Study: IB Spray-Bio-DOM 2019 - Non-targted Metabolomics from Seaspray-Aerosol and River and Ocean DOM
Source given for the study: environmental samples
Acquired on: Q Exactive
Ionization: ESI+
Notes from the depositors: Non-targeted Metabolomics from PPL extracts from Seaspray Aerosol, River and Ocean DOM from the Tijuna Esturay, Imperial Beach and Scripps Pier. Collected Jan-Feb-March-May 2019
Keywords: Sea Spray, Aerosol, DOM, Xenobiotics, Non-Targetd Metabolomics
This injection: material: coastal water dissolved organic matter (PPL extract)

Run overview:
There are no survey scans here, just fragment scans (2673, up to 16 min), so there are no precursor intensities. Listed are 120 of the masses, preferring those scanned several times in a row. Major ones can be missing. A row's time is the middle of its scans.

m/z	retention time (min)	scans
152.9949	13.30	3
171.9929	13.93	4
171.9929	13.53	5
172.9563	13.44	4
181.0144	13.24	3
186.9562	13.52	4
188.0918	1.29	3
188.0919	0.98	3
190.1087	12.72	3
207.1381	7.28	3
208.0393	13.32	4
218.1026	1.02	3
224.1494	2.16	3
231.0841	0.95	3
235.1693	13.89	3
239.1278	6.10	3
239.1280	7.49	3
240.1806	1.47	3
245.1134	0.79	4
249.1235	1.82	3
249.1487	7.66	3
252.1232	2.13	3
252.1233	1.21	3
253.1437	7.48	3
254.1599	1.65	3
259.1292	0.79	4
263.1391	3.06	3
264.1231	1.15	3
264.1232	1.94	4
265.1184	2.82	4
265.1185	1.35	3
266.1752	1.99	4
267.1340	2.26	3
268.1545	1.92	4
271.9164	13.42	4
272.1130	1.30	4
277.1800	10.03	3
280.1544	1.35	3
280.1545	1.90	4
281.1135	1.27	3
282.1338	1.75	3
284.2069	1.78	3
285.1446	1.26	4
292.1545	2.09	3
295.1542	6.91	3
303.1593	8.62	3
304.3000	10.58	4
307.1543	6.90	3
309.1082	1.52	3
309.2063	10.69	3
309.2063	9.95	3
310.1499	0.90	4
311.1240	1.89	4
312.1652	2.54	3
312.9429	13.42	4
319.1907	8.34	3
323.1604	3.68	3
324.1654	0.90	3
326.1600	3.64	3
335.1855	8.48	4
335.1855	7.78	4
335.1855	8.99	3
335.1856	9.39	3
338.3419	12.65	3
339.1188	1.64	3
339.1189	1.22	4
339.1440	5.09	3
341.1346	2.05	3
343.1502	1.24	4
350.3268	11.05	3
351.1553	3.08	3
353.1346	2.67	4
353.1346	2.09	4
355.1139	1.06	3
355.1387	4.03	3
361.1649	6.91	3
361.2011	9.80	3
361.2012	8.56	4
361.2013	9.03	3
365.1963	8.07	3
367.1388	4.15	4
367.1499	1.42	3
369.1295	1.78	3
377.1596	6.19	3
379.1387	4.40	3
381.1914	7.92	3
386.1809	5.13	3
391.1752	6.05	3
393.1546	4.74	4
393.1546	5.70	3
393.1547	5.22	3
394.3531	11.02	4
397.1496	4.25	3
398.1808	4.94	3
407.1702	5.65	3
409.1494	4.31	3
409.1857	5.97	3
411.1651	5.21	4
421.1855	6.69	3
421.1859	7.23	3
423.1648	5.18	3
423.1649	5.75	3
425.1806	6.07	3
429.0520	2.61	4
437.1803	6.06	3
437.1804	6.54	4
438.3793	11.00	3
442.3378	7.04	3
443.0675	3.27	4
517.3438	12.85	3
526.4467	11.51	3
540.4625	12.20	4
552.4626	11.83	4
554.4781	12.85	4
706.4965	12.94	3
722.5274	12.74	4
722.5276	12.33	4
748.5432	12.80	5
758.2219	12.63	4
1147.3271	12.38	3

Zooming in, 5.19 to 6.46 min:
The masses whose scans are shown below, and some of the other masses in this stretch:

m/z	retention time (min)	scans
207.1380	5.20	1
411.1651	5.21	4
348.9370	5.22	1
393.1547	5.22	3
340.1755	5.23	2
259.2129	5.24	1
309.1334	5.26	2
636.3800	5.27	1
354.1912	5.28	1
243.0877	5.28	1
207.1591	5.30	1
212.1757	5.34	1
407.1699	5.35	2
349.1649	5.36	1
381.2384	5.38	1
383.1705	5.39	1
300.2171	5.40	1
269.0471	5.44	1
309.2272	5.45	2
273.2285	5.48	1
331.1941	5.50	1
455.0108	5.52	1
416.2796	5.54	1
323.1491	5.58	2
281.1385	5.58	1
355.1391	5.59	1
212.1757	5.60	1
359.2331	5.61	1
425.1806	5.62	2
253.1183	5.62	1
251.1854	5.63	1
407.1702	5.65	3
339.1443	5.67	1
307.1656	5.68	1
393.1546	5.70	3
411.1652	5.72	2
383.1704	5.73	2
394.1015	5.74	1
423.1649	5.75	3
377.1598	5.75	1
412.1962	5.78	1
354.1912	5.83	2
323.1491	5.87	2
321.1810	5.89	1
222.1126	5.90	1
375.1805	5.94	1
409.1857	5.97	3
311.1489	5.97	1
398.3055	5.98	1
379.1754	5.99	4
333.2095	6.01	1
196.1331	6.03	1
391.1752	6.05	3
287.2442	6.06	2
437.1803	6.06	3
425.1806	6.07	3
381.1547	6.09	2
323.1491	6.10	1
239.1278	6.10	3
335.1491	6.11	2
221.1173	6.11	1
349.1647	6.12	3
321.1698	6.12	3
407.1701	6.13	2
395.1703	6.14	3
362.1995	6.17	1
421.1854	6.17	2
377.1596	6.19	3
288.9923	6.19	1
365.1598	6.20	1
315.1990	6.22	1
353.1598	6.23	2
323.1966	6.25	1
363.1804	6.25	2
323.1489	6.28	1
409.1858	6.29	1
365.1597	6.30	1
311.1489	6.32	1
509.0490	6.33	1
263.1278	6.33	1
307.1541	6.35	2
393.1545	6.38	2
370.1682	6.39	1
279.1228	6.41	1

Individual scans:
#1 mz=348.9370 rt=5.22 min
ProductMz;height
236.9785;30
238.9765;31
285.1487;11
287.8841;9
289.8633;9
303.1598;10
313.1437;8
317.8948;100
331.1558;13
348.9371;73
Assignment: Mass differences fit CH5N to 317.8948. No formula scored well. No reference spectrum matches.

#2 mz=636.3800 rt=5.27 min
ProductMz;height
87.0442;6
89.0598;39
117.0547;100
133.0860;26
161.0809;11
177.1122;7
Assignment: [M+NH4]+ of C27H54O15, probably COC(=O)COCCOCCOCCOCCOCCOCCOCCOCCOCCOCCOCCOCCO. Estimated probability 0.74.
Candidates for C27H54O15 [M+NH4]+, with the chance of each: COC(=O)COCCOCCOCCOCCOCCOCCOCCOCCOCCOCCOCCOCCO (0.74); O=C(O)CCOCCOCCOCCOCCOCCOCCOCCOCCOCCOCCOCCOCCO (0.06); not listed (0.20)
Fragment ions: 87.0442: C4H7O2+; 89.0598: C4H9O2+ from *CCOCCO; 117.0547: C5H9O3+; 133.0860: C6H13O3+ from *CCOCCOCCO; 161.0809: C7H13O4+; 177.1122: C8H17O4+ from *CCOCCOCCOCCO

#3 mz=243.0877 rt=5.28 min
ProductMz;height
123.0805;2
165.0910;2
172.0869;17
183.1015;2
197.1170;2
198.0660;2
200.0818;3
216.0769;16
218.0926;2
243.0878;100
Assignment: Likely lumichrome, Cc1cc2nc3[nH]c(=O)[nH]c(=O)c3nc2cc1C or a close isomer (C12H10N4O2, [M+H]+). Estimated probability 0.89.
Fragment ions: 172.0869: C10H10N3+ (loss of C2HNO2); 198.0660: C11H8N3O+ (loss of CH3NO); 200.0818: C11H10N3O+ (loss of HNCO); 216.0769: C11H10N3O2+ (loss of HCN); 243.0878: C12H11N4O2+ precursor

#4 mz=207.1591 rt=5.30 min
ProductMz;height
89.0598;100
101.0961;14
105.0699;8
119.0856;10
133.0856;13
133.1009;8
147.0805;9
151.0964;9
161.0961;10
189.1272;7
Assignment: Likely Triethylene glycol monobutyl ether, CCCCOCCOCCOCCO or a close isomer (C10H22O4, [M+H]+). Estimated probability 0.73.
Candidates for C10H22O4 [M+H]+, with the chance of each: Triethylene glycol monobutyl ether, CCCCOCCOCCOCCO (0.19); not listed (0.81)
Fragment ions: 89.0598: C4H9O2+; 101.0961: C6H13O+; 105.0699: C8H9+; 119.0856: C9H11+; 133.0856: C6H13O3+ (loss of C4H10O); 151.0964: C6H15O4+ (loss of C4H8)

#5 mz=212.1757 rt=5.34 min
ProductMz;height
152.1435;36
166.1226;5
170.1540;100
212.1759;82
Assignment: Ion C11H22N3O+, likely [M+H]+ of C11H21N3O; structure open. Estimated probability 0.81.
Fragment ions: 152.1435: C10H18N+ (loss of CH4N2O); 166.1226: C10H16NO+ (loss of CH6N2); 170.1540: C10H20NO+ (loss of CH2N2); 212.1759: C11H22N3O+ precursor

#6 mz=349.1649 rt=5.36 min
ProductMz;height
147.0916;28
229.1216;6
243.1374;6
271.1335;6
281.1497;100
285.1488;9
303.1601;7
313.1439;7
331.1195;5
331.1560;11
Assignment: Ion C19H25O6+, likely [M+H]+ of C19H24O6; structure open. Much of the strong signal is not assigned to this ion.

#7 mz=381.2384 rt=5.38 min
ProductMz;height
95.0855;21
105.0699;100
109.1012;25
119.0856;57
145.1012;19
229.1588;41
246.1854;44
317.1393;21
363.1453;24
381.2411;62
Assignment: Low-mass fragments fit 145.1012 C11H13+, 119.0856 C9H11+, 109.1012 C8H13+, 105.0699 C8H9+, 95.0855 C7H11+. Ranked ion formulas (unconfirmed): C20H33N2O5+, score 0.30. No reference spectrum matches.

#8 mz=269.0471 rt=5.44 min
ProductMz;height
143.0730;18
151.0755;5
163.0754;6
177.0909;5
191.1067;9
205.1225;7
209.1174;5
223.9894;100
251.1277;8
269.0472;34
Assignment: Mass differences fit C2H7N to 223.9894. Low-mass fragments fit 151.0755 C9H11O2+. No formula scored well. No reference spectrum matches.

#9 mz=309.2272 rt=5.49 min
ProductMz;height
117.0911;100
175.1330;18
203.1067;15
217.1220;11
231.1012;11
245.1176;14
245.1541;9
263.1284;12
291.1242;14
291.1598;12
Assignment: [M+H]+ of C15H32O6; a weak lead is PPG (5), CC(O)COC(C)COC(C)COC(C)COC(C)CO or something close to it. Estimated probability 0.56.
Fragment ions: 117.0911: C6H13O2+; 175.1330: C9H19O3+

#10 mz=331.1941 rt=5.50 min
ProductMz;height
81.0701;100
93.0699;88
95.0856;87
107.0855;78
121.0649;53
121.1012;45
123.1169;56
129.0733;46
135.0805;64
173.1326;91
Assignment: Ranked ion formulas (unconfirmed): C17H31O4S+, score 0.70. Top candidate: [M+H]+ of C17H30O4S. If C17H31O4S+: fragments: 173.1326 C13H17+, 135.0805 C9H11O+, 129.0733 C7H13S+, 123.1169 C9H15+, 121.1012 C9H13+, 121.0649 C8H9O+, 107.0855 C8H11+, 95.0856 C7H11+, 93.0699 C7H9+, 81.0701 C6H9+. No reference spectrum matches.

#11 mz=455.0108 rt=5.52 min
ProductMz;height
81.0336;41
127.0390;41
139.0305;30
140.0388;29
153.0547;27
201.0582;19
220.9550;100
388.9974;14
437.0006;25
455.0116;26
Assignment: Mass differences fit H2O to 437.0006. Low-mass fragments fit 153.0547 C8H9O3+, 127.0390 C6H7O3+, 81.0336 C5H5O+. No formula scored well. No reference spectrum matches.

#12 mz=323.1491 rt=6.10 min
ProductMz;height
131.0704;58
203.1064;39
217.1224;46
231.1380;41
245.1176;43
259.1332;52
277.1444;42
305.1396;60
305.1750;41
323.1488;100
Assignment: Ion C17H23O6+, likely [M+H]+ of C17H22O6; structure open. Estimated probability 0.86.
Fragment ions: 131.0704: C6H11O3+; 203.1064: C13H15O2+; 217.1224: C14H17O2+; 231.1380: C15H19O2+ (loss of C2H4O4); 245.1176: C15H17O3+ (loss of C2H6O3); 259.1332: C16H19O3+ (loss of CH2O2 + H2O); 277.1444: C16H21O4+ (loss of CH2O2); 305.1396: C17H21O5+ (loss of H2O); 323.1488: C17H23O6+ precursor

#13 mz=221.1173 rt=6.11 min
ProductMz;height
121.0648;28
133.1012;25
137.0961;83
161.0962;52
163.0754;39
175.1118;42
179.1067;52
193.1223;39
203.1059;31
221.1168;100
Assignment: Ion formula C13H17O3+; adduct and structure open. Estimated probability 1.00.
Fragment ions: 121.0648: C8H9O+; 133.1012: C10H13+ (loss of C3H4O3); 137.0961: C9H13O+ (loss of C4H4O2); 161.0962: C11H13O+ (loss of C2H4O2); 163.0754: C10H11O2+ (loss of C3H6O); 175.1118: C12H15O+ (loss of CH2O2); 179.1067: C11H15O2+ (loss of C2H2O); 193.1223: C12H17O2+ (loss of CO); 203.1059: C13H15O2+ (loss of H2O); 221.1168: C13H17O3+ precursor

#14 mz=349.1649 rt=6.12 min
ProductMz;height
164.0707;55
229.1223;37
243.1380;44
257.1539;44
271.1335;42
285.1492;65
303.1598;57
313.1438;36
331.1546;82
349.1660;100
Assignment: Ion formula C19H25O6+; adduct and structure open. Estimated probability 1.00.
Fragment ions: 229.1223: C15H17O2+; 243.1380: C16H19O2+; 257.1539: C17H21O2+ (loss of C2H4O4); 271.1335: C17H19O3+ (loss of C2H6O3); 285.1492: C18H21O3+ (loss of CH2O2 + H2O); 303.1598: C18H23O4+ (loss of CH2O2); 313.1438: C19H21O4+ (loss of 2 H2O); 331.1546: C19H23O5+ (loss of H2O); 349.1660: C19H25O6+ precursor

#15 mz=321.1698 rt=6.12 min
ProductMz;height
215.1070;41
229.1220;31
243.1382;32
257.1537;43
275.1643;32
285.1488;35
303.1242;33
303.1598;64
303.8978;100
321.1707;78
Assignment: Ion C18H25O5+, likely [M+H]+ of C18H24O5; structure open. Estimated probability 0.87.
Fragment ions: 215.1070: C14H15O2+; 229.1220: C15H17O2+ (loss of C3H8O3); 243.1382: C16H19O2+ (loss of C2H6O3); 257.1537: C17H21O2+ (loss of CH2O2 + H2O); 275.1643: C17H23O3+ (loss of CH2O2); 285.1488: C18H21O3+ (loss of 2 H2O); 303.1598: C18H23O4+ (loss of H2O); 321.1707: C18H25O5+ precursor

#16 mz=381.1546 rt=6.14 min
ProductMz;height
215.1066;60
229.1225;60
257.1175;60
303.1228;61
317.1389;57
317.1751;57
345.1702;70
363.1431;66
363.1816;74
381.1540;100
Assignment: Ion C19H25O8+, likely [M+H]+ of C19H24O8; structure open. Estimated probability 0.93.
Fragment ions: 215.1066: C14H15O2+; 229.1225: C15H17O2+; 257.1175: C16H17O3+; 303.1228: C17H19O5+ (loss of C2H6O3); 317.1389: C18H21O5+ (loss of CH2O2 + H2O); 381.1540: C19H25O8+ precursor

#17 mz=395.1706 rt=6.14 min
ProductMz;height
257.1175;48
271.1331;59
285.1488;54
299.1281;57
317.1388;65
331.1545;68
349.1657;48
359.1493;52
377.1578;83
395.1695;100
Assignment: Ion C20H27O8+, likely [M+H]+ of C20H26O8; structure open. Estimated probability 0.93.
Fragment ions: 257.1175: C16H17O3+; 271.1331: C17H19O3+; 285.1488: C18H21O3+; 299.1281: C18H19O4+; 317.1388: C18H21O5+ (loss of C2H6O3); 331.1545: C19H23O5+ (loss of CH2O2 + H2O); 349.1657: C19H25O6+ (loss of CH2O2); 359.1493: C20H23O6+ (loss of 2 H2O); 395.1695: C20H27O8+ precursor

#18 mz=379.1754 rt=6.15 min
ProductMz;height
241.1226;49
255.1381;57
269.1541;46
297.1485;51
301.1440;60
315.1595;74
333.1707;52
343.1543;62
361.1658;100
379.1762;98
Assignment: Ion C20H27O7+, likely [M+H]+ of C20H26O7; structure open. Estimated probability 0.92.
Fragment ions: 241.1226: C16H17O2+; 255.1381: C17H19O2+; 269.1541: C18H21O2+; 297.1485: C19H21O3+; 301.1440: C18H21O4+ (loss of C2H6O3); 315.1595: C19H23O4+ (loss of CH2O2 + H2O); 333.1707: C19H25O5+ (loss of CH2O2); 343.1543: C20H23O5+ (loss of 2 H2O); 361.1658: C20H25O6+ (loss of H2O); 379.1762: C20H27O7+ precursor

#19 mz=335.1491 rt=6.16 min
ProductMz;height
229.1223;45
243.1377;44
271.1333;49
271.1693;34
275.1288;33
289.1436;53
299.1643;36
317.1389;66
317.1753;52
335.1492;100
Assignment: Ion C18H23O6+, likely [M+H]+ of C18H22O6; structure open. Estimated probability 0.74.
Fragment ions: 229.1223: C15H17O2+; 243.1377: C16H19O2+ (loss of C2H4O4); 271.1333: C17H19O3+ (loss of CH2O2 + H2O); 275.1288: C16H19O4+ (loss of C2H4O2); 289.1436: C17H21O4+ (loss of CH2O2); 317.1389: C18H21O5+ (loss of H2O); 335.1492: C18H23O6+ precursor

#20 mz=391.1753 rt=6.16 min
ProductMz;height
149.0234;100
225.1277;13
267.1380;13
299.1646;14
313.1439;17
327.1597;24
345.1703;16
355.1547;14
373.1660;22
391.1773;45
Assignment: Ion formula C21H27O7+; adduct and structure open. Estimated probability 0.99.
Fragment ions: 149.0234: C8H5O3+; 225.1277: C16H17O+; 267.1380: C18H19O2+; 299.1646: C19H23O3+ (loss of C2H4O4); 313.1439: C19H21O4+ (loss of C2H6O3); 327.1597: C20H23O4+ (loss of CH2O2 + H2O); 345.1703: C20H25O5+ (loss of CH2O2); 355.1547: C21H23O5+ (loss of 2 H2O); 373.1660: C21H25O6+ (loss of H2O); 391.1773: C21H27O7+ precursor

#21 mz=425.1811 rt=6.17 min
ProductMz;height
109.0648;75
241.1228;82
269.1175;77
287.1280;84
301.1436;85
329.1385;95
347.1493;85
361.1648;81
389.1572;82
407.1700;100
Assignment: Ion C21H29O9+, likely [M+H]+ of C21H28O9; structure open. Estimated probability 0.96.
Fragment ions: 109.0648: C7H9O+; 241.1228: C16H17O2+; 287.1280: C17H19O4+; 301.1436: C18H21O4+; 329.1385: C19H21O5+; 347.1493: C19H23O6+ (loss of C2H6O3); 361.1648: C20H25O6+ (loss of CH2O2 + H2O); 407.1700: C21H27O8+ (loss of H2O)

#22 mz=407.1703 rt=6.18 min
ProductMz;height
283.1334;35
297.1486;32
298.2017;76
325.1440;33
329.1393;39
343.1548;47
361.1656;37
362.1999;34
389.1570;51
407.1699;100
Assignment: Comes out with scan 21, and together they fit one molecule, C21H28O9, as [M+H]+ there and [M+H-H2O]+ here. So this ion is probably C21H27O8+.
Fragment ions: 283.1334: C18H19O3+; 297.1486: C19H21O3+; 325.1440: C20H21O4+; 329.1393: C19H21O5+ (loss of C2H6O3); 343.1548: C20H23O5+ (loss of CH2O2 + H2O); 361.1656: C20H25O6+ (loss of CH2O2); 407.1699: C21H27O8+ precursor

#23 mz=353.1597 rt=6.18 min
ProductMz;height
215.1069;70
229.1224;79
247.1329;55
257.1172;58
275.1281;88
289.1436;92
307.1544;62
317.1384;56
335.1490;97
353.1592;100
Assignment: Ion C18H25O7+, likely [M+H]+ of C18H24O7; structure open. Estimated probability 0.87.
Fragment ions: 215.1069: C14H15O2+; 229.1224: C15H17O2+; 247.1329: C15H19O3+; 257.1172: C16H17O3+; 275.1281: C16H19O4+ (loss of C2H6O3); 289.1436: C17H21O4+ (loss of CH2O2 + H2O); 307.1544: C17H23O5+ (loss of CH2O2); 317.1384: C18H21O5+ (loss of 2 H2O); 335.1490: C18H23O6+ (loss of H2O); 353.1592: C18H25O7+ precursor

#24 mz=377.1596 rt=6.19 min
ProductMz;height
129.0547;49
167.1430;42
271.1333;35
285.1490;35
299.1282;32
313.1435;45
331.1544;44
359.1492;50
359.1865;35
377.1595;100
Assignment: Ion formula C20H25O7+; adduct and structure open. Estimated probability 1.00.
Fragment ions: 129.0547: C6H9O3+; 167.1430: C11H19O+; 271.1333: C17H19O3+; 285.1490: C18H21O3+ (loss of C2H4O4); 299.1282: C18H19O4+ (loss of C2H6O3); 313.1435: C19H21O4+ (loss of CH2O2 + H2O); 331.1544: C19H23O5+ (loss of CH2O2); 359.1492: C20H23O6+ (loss of H2O); 377.1595: C20H25O7+ precursor

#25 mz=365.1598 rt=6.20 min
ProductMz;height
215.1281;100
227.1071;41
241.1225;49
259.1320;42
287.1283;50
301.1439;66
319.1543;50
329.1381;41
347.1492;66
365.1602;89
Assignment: Ion C19H25O7+, likely [M+H]+ of C19H24O7; structure open. Estimated probability 0.88.
Fragment ions: 215.1281: C11H19O4+; 227.1071: C15H15O2+; 241.1225: C16H17O2+; 287.1283: C17H19O4+ (loss of C2H6O3); 301.1439: C18H21O4+ (loss of CH2O2 + H2O); 319.1543: C18H23O5+ (loss of CH2O2); 329.1381: C19H21O5+ (loss of 2 H2O); 347.1492: C19H23O6+ (loss of H2O); 365.1602: C19H25O7+ precursor

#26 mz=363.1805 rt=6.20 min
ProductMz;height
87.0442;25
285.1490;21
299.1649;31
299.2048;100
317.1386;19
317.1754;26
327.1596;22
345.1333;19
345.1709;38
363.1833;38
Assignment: Ion C20H27O6+, likely [M+H]+ of C20H26O6; structure open. Estimated probability 0.85.
Fragment ions: 87.0442: C4H7O2+; 285.1490: C18H21O3+ (loss of C2H6O3); 299.1649: C19H23O3+ (loss of CH2O2 + H2O); 317.1386: C18H21O5+ (loss of C2H6O); 317.1754: C19H25O4+ (loss of CH2O2); 327.1596: C20H23O4+ (loss of 2 H2O); 345.1709: C20H25O5+ (loss of H2O); 363.1833: C20H27O6+ precursor

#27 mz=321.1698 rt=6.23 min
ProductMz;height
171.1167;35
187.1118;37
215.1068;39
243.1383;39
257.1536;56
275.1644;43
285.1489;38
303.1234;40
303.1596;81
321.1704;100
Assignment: Ion C18H25O5+, likely [M+H]+ of C18H24O5; structure open. Estimated probability 0.89.
Fragment ions: 171.1167: C13H15+; 187.1118: C13H15O+; 215.1068: C14H15O2+; 243.1383: C16H19O2+ (loss of C2H6O3); 257.1536: C17H21O2+ (loss of CH2O2 + H2O); 275.1644: C17H23O3+ (loss of CH2O2); 285.1489: C18H21O3+ (loss of 2 H2O); 303.1596: C18H23O4+ (loss of H2O); 321.1704: C18H25O5+ precursor

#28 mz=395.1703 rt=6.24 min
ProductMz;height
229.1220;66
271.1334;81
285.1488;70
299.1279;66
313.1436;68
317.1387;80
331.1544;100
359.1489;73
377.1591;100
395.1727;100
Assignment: Ion C20H27O8+, likely [M+H]+ of C20H26O8; structure open. Estimated probability 0.98.
Fragment ions: 229.1220: C15H17O2+; 271.1334: C17H19O3+; 285.1488: C18H21O3+; 299.1279: C18H19O4+; 313.1436: C19H21O4+; 317.1387: C18H21O5+ (loss of C2H6O3); 331.1544: C19H23O5+ (loss of CH2O2 + H2O); 359.1489: C20H23O6+ (loss of 2 H2O); 377.1591: C20H25O7+ (loss of H2O); 395.1727: C20H27O8+ precursor

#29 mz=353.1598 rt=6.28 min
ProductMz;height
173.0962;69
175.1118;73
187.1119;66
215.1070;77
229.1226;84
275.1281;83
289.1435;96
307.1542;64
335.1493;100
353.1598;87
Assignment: Ion C18H25O7+, likely [M+H]+ of C18H24O7; structure open. Estimated probability 0.86.
Fragment ions: 173.0962: C12H13O+; 175.1118: C12H15O+; 187.1119: C13H15O+; 215.1070: C14H15O2+; 229.1226: C15H17O2+; 275.1281: C16H19O4+ (loss of C2H6O3); 289.1435: C17H21O4+ (loss of CH2O2 + H2O); 307.1542: C17H23O5+ (loss of CH2O2); 335.1493: C18H23O6+ (loss of H2O); 353.1598: C18H25O7+ precursor

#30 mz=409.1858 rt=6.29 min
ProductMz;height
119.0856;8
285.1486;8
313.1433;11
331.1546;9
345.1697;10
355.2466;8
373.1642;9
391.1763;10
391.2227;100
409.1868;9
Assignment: Ion C21H29O8+, likely [M+H]+ of C21H28O8; structure open. Much of the strong signal is not assigned to this ion.

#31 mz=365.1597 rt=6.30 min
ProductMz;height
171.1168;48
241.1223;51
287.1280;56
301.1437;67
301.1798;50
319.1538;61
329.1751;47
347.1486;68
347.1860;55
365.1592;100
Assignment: Ion formula C19H25O7+; adduct and structure open. Estimated probability 1.00.
Fragment ions: 171.1168: C13H15+; 241.1223: C16H17O2+; 287.1280: C17H19O4+ (loss of C2H6O3); 301.1437: C18H21O4+ (loss of CH2O2 + H2O); 319.1538: C18H23O5+ (loss of CH2O2); 347.1486: C19H23O6+ (loss of H2O); 365.1592: C19H25O7+ precursor

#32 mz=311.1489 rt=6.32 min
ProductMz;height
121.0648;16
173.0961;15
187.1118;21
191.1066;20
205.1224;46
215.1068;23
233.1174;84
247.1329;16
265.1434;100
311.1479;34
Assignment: Ion C16H23O6+, likely [M+H]+ of C16H22O6; structure open. Estimated probability 0.98.
Fragment ions: 121.0648: C8H9O+; 173.0961: C12H13O+; 187.1118: C13H15O+; 191.1066: C12H15O2+; 205.1224: C13H17O2+; 215.1068: C14H15O2+; 233.1174: C14H17O3+ (loss of C2H6O3); 247.1329: C15H19O3+ (loss of CH2O2 + H2O); 265.1434: C15H21O4+ (loss of CH2O2); 311.1479: C16H23O6+ precursor

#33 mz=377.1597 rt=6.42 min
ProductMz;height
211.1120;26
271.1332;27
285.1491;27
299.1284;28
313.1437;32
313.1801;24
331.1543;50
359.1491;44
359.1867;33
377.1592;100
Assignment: Ion formula C20H25O7+; adduct and structure open. Estimated probability 1.00.
Fragment ions: 211.1120: C15H15O+; 271.1332: C17H19O3+; 285.1491: C18H21O3+ (loss of C2H4O4); 299.1284: C18H19O4+ (loss of C2H6O3); 313.1437: C19H21O4+ (loss of CH2O2 + H2O); 331.1543: C19H23O5+ (loss of CH2O2); 359.1491: C20H23O6+ (loss of H2O); 377.1592: C20H25O7+ precursor

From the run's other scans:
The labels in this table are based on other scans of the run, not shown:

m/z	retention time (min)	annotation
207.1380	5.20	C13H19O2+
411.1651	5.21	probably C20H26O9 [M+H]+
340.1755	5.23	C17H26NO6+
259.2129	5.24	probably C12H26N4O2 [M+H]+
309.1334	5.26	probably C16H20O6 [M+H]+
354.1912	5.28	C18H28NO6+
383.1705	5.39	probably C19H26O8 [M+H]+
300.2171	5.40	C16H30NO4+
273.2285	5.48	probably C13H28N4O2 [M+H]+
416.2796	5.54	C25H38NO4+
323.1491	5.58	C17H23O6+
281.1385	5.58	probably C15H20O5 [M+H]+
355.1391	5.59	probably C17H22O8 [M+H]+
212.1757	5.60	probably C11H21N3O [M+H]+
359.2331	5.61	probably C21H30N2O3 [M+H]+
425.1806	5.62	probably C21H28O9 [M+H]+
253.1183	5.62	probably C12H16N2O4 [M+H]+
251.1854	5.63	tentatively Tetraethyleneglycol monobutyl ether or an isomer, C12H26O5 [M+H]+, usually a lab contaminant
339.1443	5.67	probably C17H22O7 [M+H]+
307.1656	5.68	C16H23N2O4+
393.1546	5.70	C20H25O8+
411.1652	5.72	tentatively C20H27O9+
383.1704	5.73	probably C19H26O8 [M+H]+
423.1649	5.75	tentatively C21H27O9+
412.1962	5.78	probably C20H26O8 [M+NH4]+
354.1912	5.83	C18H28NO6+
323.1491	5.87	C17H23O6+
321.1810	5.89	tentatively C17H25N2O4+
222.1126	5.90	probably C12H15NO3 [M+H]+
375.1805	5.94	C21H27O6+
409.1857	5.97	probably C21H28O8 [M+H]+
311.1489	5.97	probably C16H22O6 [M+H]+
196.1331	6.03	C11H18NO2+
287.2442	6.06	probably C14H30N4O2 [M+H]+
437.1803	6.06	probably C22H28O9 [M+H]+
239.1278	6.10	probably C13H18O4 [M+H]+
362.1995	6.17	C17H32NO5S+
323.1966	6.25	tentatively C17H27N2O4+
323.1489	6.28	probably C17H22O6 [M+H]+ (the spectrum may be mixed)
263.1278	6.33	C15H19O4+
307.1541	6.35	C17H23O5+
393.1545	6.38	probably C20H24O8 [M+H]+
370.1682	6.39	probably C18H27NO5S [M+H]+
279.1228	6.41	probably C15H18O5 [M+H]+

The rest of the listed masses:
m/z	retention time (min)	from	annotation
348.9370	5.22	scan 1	unassigned
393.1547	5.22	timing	probably [M+H-H2O]+ of the molecule that gives 411.1651 (C20H26O9)
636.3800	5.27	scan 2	likely COC(=O)COCCOCCOCCOCCOCCOCCOCCOCCOCCOCCOCCOCCO, C27H54O15 [M+NH4]+, usually a lab contaminant
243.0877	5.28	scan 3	likely lumichrome or an isomer, C12H10N4O2 [M+H]+
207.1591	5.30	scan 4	likely Triethylene glycol monobutyl ether or an isomer, C10H22O4 [M+H]+, usually a lab contaminant
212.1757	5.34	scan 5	probably C11H21N3O [M+H]+
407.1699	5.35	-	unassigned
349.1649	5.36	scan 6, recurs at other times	probably C19H24O6 [M+H]+ (the spectrum may be mixed) (perhaps background, or a peak's tail)
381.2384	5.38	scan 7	unassigned
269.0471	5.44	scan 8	unassigned
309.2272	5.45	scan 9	tentatively PPG (5) or an isomer, C15H32O6 [M+H]+, usually a lab contaminant
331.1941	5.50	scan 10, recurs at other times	unassigned (perhaps background, or a peak's tail)
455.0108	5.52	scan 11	unassigned
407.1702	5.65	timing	probably [M+H-H2O]+ of the molecule that gives 425.1806 (C21H28O9)
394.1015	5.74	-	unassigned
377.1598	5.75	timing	probably [M+H-H2O]+ of the molecule that gives 412.1962 (C20H26O8)
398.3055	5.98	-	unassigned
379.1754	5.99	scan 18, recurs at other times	probably C20H26O7 [M+H]+ (perhaps background, or a peak's tail)
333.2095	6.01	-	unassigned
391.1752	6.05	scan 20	C21H27O7+
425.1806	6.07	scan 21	probably C21H28O9 [M+H]+
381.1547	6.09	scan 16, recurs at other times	probably C19H24O8 [M+H]+ (perhaps background, or a peak's tail)
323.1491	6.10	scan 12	probably C17H22O6 [M+H]+
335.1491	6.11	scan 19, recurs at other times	probably C18H22O6 [M+H]+ (perhaps background, or a peak's tail)
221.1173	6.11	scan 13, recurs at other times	C13H17O3+ (perhaps background, or a peak's tail)
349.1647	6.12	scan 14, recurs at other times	C19H25O6+ (perhaps background, or a peak's tail)
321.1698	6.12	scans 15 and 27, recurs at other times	probably C18H24O5 [M+H]+ (perhaps background, or a peak's tail)
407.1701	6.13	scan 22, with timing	probably [M+H-H2O]+ of the molecule that gives 425.1806 (C21H28O9)
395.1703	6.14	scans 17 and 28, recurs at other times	probably C20H26O8 [M+H]+ (perhaps background, or a peak's tail)
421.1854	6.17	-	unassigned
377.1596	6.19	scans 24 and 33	C20H25O7+
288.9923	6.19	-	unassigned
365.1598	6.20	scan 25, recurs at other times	probably C19H24O7 [M+H]+ (perhaps background, or a peak's tail)
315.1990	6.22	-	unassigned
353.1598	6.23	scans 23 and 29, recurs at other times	probably C18H24O7 [M+H]+ (perhaps background, or a peak's tail)
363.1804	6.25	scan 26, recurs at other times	probably C20H26O6 [M+H]+ (perhaps background, or a peak's tail)
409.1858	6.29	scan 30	probably C21H28O8 [M+H]+ (the spectrum may be mixed)
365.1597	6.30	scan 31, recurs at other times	C19H25O7+ (perhaps background, or a peak's tail)
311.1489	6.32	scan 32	probably C16H22O6 [M+H]+
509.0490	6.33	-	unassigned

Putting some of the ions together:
- At 5.21 min, 2 masses probably come from one molecule, C20H26O9: 411.1651 [M+H]+ and 393.1547 [M+H-H2O]+.
- At 5.62 min, 2 masses probably come from one molecule, C21H28O9: 425.1806 [M+H]+ and 407.1702 [M+H-H2O]+.
- At 5.78 min, 2 masses probably come from one molecule, C20H26O8: 412.1962 [M+NH4]+ and 377.1598 [M+H-H2O]+.
- At 6.07 min, 2 masses probably come from one molecule, C21H28O9: 425.1806 [M+H]+ and 407.1701 [M+H-H2O]+.